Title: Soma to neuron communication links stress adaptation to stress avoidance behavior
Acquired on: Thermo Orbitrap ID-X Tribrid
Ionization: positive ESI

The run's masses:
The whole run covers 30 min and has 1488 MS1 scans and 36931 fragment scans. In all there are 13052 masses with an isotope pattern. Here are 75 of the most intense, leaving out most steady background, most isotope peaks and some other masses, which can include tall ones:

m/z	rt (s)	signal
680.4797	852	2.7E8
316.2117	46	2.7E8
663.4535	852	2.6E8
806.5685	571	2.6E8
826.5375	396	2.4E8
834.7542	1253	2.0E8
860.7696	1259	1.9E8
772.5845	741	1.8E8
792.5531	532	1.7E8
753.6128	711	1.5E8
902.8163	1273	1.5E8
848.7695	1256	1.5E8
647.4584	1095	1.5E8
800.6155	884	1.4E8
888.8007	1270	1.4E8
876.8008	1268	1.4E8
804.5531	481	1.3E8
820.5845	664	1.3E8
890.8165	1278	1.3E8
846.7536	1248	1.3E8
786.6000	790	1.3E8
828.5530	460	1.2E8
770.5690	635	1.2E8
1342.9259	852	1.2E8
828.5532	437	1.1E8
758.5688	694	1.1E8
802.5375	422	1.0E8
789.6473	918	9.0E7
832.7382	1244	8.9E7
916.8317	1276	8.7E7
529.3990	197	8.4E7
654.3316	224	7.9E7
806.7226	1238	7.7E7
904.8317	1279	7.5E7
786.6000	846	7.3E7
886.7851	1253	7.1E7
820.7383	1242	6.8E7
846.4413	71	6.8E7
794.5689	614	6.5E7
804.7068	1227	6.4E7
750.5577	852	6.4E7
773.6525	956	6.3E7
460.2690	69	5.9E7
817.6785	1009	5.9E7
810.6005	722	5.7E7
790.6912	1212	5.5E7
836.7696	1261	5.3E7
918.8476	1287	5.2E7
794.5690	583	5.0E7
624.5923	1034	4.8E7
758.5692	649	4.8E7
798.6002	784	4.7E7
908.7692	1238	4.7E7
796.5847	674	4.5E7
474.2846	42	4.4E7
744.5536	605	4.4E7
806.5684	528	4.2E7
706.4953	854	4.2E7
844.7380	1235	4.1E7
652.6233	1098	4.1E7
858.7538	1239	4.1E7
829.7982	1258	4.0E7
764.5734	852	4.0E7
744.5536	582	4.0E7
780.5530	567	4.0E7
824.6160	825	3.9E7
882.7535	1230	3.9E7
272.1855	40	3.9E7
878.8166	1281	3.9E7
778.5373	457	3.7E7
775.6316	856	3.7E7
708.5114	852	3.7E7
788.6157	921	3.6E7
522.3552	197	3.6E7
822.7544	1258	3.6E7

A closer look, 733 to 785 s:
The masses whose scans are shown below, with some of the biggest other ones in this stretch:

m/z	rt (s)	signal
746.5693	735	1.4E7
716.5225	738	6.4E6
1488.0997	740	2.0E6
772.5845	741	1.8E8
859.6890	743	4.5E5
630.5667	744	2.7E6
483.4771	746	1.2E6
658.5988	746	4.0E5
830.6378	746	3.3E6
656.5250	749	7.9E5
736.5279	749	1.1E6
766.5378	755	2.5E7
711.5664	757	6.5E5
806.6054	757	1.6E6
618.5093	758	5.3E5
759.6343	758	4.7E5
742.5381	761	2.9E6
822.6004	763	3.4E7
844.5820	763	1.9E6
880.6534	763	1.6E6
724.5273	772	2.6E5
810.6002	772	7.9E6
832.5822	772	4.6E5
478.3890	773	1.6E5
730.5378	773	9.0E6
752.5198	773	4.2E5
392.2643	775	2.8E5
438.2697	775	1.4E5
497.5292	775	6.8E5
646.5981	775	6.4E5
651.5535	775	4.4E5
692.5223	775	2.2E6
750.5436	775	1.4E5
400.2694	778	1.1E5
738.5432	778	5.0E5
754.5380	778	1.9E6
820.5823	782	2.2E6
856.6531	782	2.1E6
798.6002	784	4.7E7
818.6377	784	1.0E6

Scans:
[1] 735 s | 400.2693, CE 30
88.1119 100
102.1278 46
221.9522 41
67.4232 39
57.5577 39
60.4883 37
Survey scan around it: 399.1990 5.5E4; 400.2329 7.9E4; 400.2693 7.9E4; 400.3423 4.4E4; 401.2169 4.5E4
Best ion formula, uncertain: C21H38NO6+. This ion alone may not settle the call. Some main peaks are unassigned, so the spectrum may be mixed. The spectrum may be mixed.

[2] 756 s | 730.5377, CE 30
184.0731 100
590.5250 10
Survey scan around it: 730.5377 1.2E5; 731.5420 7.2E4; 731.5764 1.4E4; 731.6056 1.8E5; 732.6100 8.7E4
PC 32:2, C40H76NO8P, [M+H]+; phosphatidylcholine by its class-specific fragments. Sum composition; the individual chains are not resolved.
Peak formulas, by exact mass: m/z 590.5250 C34H73NO4P+ (loss of C6H4O4) | m/z 184.0731 C5H15NO4P+

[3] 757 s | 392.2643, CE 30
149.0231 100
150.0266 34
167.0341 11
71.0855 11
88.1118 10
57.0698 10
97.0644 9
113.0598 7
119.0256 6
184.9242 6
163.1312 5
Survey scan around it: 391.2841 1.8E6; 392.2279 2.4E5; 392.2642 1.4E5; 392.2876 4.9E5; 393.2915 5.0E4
Low-mass fragments fit 113.0598 C6H9O2+, 97.0644 C6H9O+, 88.1118 C5H14N+, 71.0855 C5H11+, 57.0698 C4H9+. The spectrum may be mixed.

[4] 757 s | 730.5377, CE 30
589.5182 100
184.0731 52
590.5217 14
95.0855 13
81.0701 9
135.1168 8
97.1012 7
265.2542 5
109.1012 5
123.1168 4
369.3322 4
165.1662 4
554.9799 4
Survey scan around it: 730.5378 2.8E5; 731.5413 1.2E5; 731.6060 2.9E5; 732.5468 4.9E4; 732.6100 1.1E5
Composition C40H77NO8P+; not identified further. (p = 1.00). Likely class: Glycerophospholipids.
Peak formulas, by exact mass: m/z 589.5182 C38H69O4+ (loss of C2H8NO4P) | m/z 184.0731 C5H15NO4P+ | m/z 135.1168 C10H15+ | m/z 123.1168 C9H15+ | m/z 109.1012 C8H13+ | m/z 97.1012 C7H13+ | m/z 95.0855 C7H11+ | m/z 81.0701 C6H9+

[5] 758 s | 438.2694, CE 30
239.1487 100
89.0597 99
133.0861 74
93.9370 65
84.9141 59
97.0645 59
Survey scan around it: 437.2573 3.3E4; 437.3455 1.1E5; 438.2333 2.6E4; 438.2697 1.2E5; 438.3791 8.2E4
Best ion formula, uncertain: C20H40NO9+. This spectrum alone may not be enough to confirm it. (p = 0.78) The spectrum may be mixed.
Peak formulas, by exact mass: m/z 239.1487 C10H23O6+ (loss of C10H17NO3) | m/z 133.0861 C6H13O3+ | m/z 97.0645 C6H9O+ | m/z 89.0597 C4H9O2+

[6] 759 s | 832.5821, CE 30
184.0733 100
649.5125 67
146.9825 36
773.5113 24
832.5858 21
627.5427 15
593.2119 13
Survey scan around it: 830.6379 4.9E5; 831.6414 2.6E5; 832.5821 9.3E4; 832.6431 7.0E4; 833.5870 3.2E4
Best ion formula, uncertain: C46H84NNaO8P+.

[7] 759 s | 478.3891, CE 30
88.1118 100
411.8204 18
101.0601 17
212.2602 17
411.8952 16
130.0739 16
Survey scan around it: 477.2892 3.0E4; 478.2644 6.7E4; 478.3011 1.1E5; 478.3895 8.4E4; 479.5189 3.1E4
Best ion formula, uncertain: C29H52NO4+. (p = 0.62) The spectrum may be mixed.
Peak formulas, by exact mass: m/z 101.0601 C5H9O2+ | m/z 88.1118 C5H14N+

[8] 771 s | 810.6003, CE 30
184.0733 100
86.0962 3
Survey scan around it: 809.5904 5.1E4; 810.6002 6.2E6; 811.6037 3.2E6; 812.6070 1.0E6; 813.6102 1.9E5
Likely formula C46H84NO8P ([M+H]+, ion C46H85NO8P+). (p = 1.00). Likely class: Glycerophospholipids.
Peak formulas, by exact mass: m/z 184.0733 C5H15NO4P+

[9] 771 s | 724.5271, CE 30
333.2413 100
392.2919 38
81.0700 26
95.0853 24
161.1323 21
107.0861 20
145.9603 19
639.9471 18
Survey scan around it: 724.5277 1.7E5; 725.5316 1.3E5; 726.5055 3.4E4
Composition C41H75NO7P+; not identified further. (p = 0.98). Likely class: Glycerophospholipids.
Peak formulas, by exact mass: m/z 392.2919 C20H43NO4P+ | m/z 333.2413 C21H33O3+ | m/z 161.1323 C12H17+ | m/z 107.0861 C8H11+ | m/z 95.0853 C7H11+ | m/z 81.0700 C6H9+

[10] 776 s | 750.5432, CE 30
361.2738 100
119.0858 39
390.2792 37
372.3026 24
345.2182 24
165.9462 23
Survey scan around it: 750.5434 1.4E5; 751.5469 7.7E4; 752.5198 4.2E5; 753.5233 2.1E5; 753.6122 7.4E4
Composition C43H77NO7P+; not identified further. (p = 0.91). Likely class: Glycerophospholipids.
Peak formulas, by exact mass: m/z 390.2792 C27H36NO+ | m/z 361.2738 C23H37O3+ | m/z 345.2182 C18H34O4P+ | m/z 119.0858 C9H11+

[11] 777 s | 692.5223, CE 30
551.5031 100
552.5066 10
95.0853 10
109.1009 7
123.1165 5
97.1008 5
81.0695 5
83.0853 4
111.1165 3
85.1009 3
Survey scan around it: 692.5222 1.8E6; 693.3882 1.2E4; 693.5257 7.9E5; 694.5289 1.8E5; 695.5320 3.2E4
PE 32:0, C37H74NO8P, [M+H]+; phosphatidylethanolamine by its class-specific fragments.
Peak formulas, by exact mass: m/z 551.5031 C35H67O4+ (loss of C2H8NO4P) | m/z 123.1165 C9H15+ | m/z 109.1009 C8H13+ | m/z 97.1008 C7H13+ | m/z 95.0853 C7H11+ | m/z 83.0853 C6H11+ | m/z 81.0695 C6H9+

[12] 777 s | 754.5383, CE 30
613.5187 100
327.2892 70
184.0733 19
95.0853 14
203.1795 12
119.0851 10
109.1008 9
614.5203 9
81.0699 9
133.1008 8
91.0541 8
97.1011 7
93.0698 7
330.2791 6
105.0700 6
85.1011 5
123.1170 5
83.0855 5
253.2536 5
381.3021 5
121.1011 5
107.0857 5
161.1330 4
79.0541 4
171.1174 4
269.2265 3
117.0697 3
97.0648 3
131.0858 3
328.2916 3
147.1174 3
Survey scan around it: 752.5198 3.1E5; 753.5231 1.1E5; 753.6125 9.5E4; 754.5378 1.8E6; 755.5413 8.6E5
Composition C42H77NO8P+; not identified further. (p = 1.00). Likely class: Glycerophospholipids.
Peak formulas, by exact mass: m/z 613.5187 C40H69O4+ (loss of C2H8NO4P) | m/z 330.2791 C22H36NO+ | m/z 327.2892 C20H39O3+ | m/z 203.1795 C15H23+ | m/z 184.0733 C5H15NO4P+ | m/z 133.1008 C10H13+ | m/z 123.1170 C9H15+ | m/z 121.1011 C9H13+ | m/z 119.0851 C9H11+ | m/z 109.1008 C8H13+ | m/z 107.0857 C8H11+ | m/z 105.0700 C8H9+ | m/z 97.1011 C7H13+ | m/z 95.0853 C7H11+ | m/z 93.0698 C7H9+ | m/z 91.0541 C7H7+ | m/z 85.1011 C6H13+ | m/z 83.0855 C6H11+ | m/z 81.0699 C6H9+

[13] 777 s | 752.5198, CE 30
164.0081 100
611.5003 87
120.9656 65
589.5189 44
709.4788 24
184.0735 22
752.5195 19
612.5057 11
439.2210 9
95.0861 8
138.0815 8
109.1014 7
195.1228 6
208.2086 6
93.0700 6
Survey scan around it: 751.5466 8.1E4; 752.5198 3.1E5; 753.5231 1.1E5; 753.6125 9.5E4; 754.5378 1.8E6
Composition C40H76NNaO8P+; not identified further. (p = 0.97).
Peak formulas, by exact mass: m/z 752.5195 C40H76NNaO8P+ (precursor) | m/z 589.5189 C38H69O4+ (loss of C2H7NNaO4P) | m/z 439.2210 C21H37NaO6P+ | m/z 195.1228 C8H19O5+ | m/z 164.0081 C2H8NNaO4P+ | m/z 109.1014 C8H13+ | m/z 95.0861 C7H11+ | m/z 93.0700 C7H9+

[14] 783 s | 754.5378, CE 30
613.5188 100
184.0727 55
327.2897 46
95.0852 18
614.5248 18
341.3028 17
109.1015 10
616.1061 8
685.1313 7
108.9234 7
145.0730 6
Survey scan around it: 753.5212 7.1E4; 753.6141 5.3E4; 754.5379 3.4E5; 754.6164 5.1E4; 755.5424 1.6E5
Composition C42H77NO8P+; not identified further. (p = 1.00). Likely class: Glycerophospholipids.
Peak formulas, by exact mass: m/z 613.5188 C40H69O4+ (loss of C2H8NO4P) | m/z 327.2897 C20H39O3+ | m/z 184.0727 C5H15NO4P+ | m/z 109.1015 C8H13+ | m/z 95.0852 C7H11+

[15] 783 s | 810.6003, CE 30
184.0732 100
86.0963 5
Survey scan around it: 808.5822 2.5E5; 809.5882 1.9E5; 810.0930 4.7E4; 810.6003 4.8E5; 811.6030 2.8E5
Likely formula C46H84NO8P ([M+H]+, ion C46H85NO8P+). (p = 1.00). Likely class: Glycerophospholipids.
Peak formulas, by exact mass: m/z 184.0732 C5H15NO4P+ | m/z 86.0963 C5H12N+

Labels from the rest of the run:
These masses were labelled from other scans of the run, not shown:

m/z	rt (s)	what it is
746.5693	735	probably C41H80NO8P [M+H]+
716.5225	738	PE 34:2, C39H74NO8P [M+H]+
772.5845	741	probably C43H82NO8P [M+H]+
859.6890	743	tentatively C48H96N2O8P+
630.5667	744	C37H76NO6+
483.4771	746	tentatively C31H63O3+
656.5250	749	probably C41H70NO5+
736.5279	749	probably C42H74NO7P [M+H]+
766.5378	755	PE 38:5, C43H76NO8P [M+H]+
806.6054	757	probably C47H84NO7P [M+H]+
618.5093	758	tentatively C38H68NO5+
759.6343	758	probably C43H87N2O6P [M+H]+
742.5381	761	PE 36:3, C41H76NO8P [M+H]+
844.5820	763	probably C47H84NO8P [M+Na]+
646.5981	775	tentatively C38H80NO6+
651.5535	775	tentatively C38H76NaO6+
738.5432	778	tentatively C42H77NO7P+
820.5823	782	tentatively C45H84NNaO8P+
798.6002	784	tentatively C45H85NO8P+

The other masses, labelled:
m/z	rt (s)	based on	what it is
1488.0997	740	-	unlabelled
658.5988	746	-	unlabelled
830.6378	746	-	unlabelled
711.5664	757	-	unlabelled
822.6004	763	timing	probably [M+H]+ of the molecule that gives 844.5820 (C47H84NO8P)
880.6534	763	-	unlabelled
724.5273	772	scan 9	C41H75NO7P+
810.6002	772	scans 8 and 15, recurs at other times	probably C46H84NO8P [M+H]+ (perhaps background, or a peak's tail)
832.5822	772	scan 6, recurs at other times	tentatively C46H84NNaO8P+ (perhaps background, or a peak's tail)
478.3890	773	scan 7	tentatively C29H52NO4+ (the spectrum may be mixed)
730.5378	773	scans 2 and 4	PC 32:2, C40H76NO8P [M+H]+
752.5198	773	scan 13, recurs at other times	C40H76NNaO8P+ (perhaps background, or a peak's tail)
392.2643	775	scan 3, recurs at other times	unlabelled (perhaps background, or a peak's tail)
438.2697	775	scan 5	tentatively C20H40NO9+ (the spectrum may be mixed)
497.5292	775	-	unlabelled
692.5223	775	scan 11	PE 32:0, C37H74NO8P [M+H]+
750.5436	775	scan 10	C43H77NO7P+
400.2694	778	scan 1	tentatively C21H38NO6+ (the spectrum may be mixed)
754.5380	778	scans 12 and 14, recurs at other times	C42H77NO8P+ (perhaps background, or a peak's tail)
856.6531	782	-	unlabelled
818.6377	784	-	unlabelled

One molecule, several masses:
- At 763 s, 2 masses probably come from one molecule, C47H84NO8P: 844.5820 [M+Na]+ and 822.6004 [M+H]+.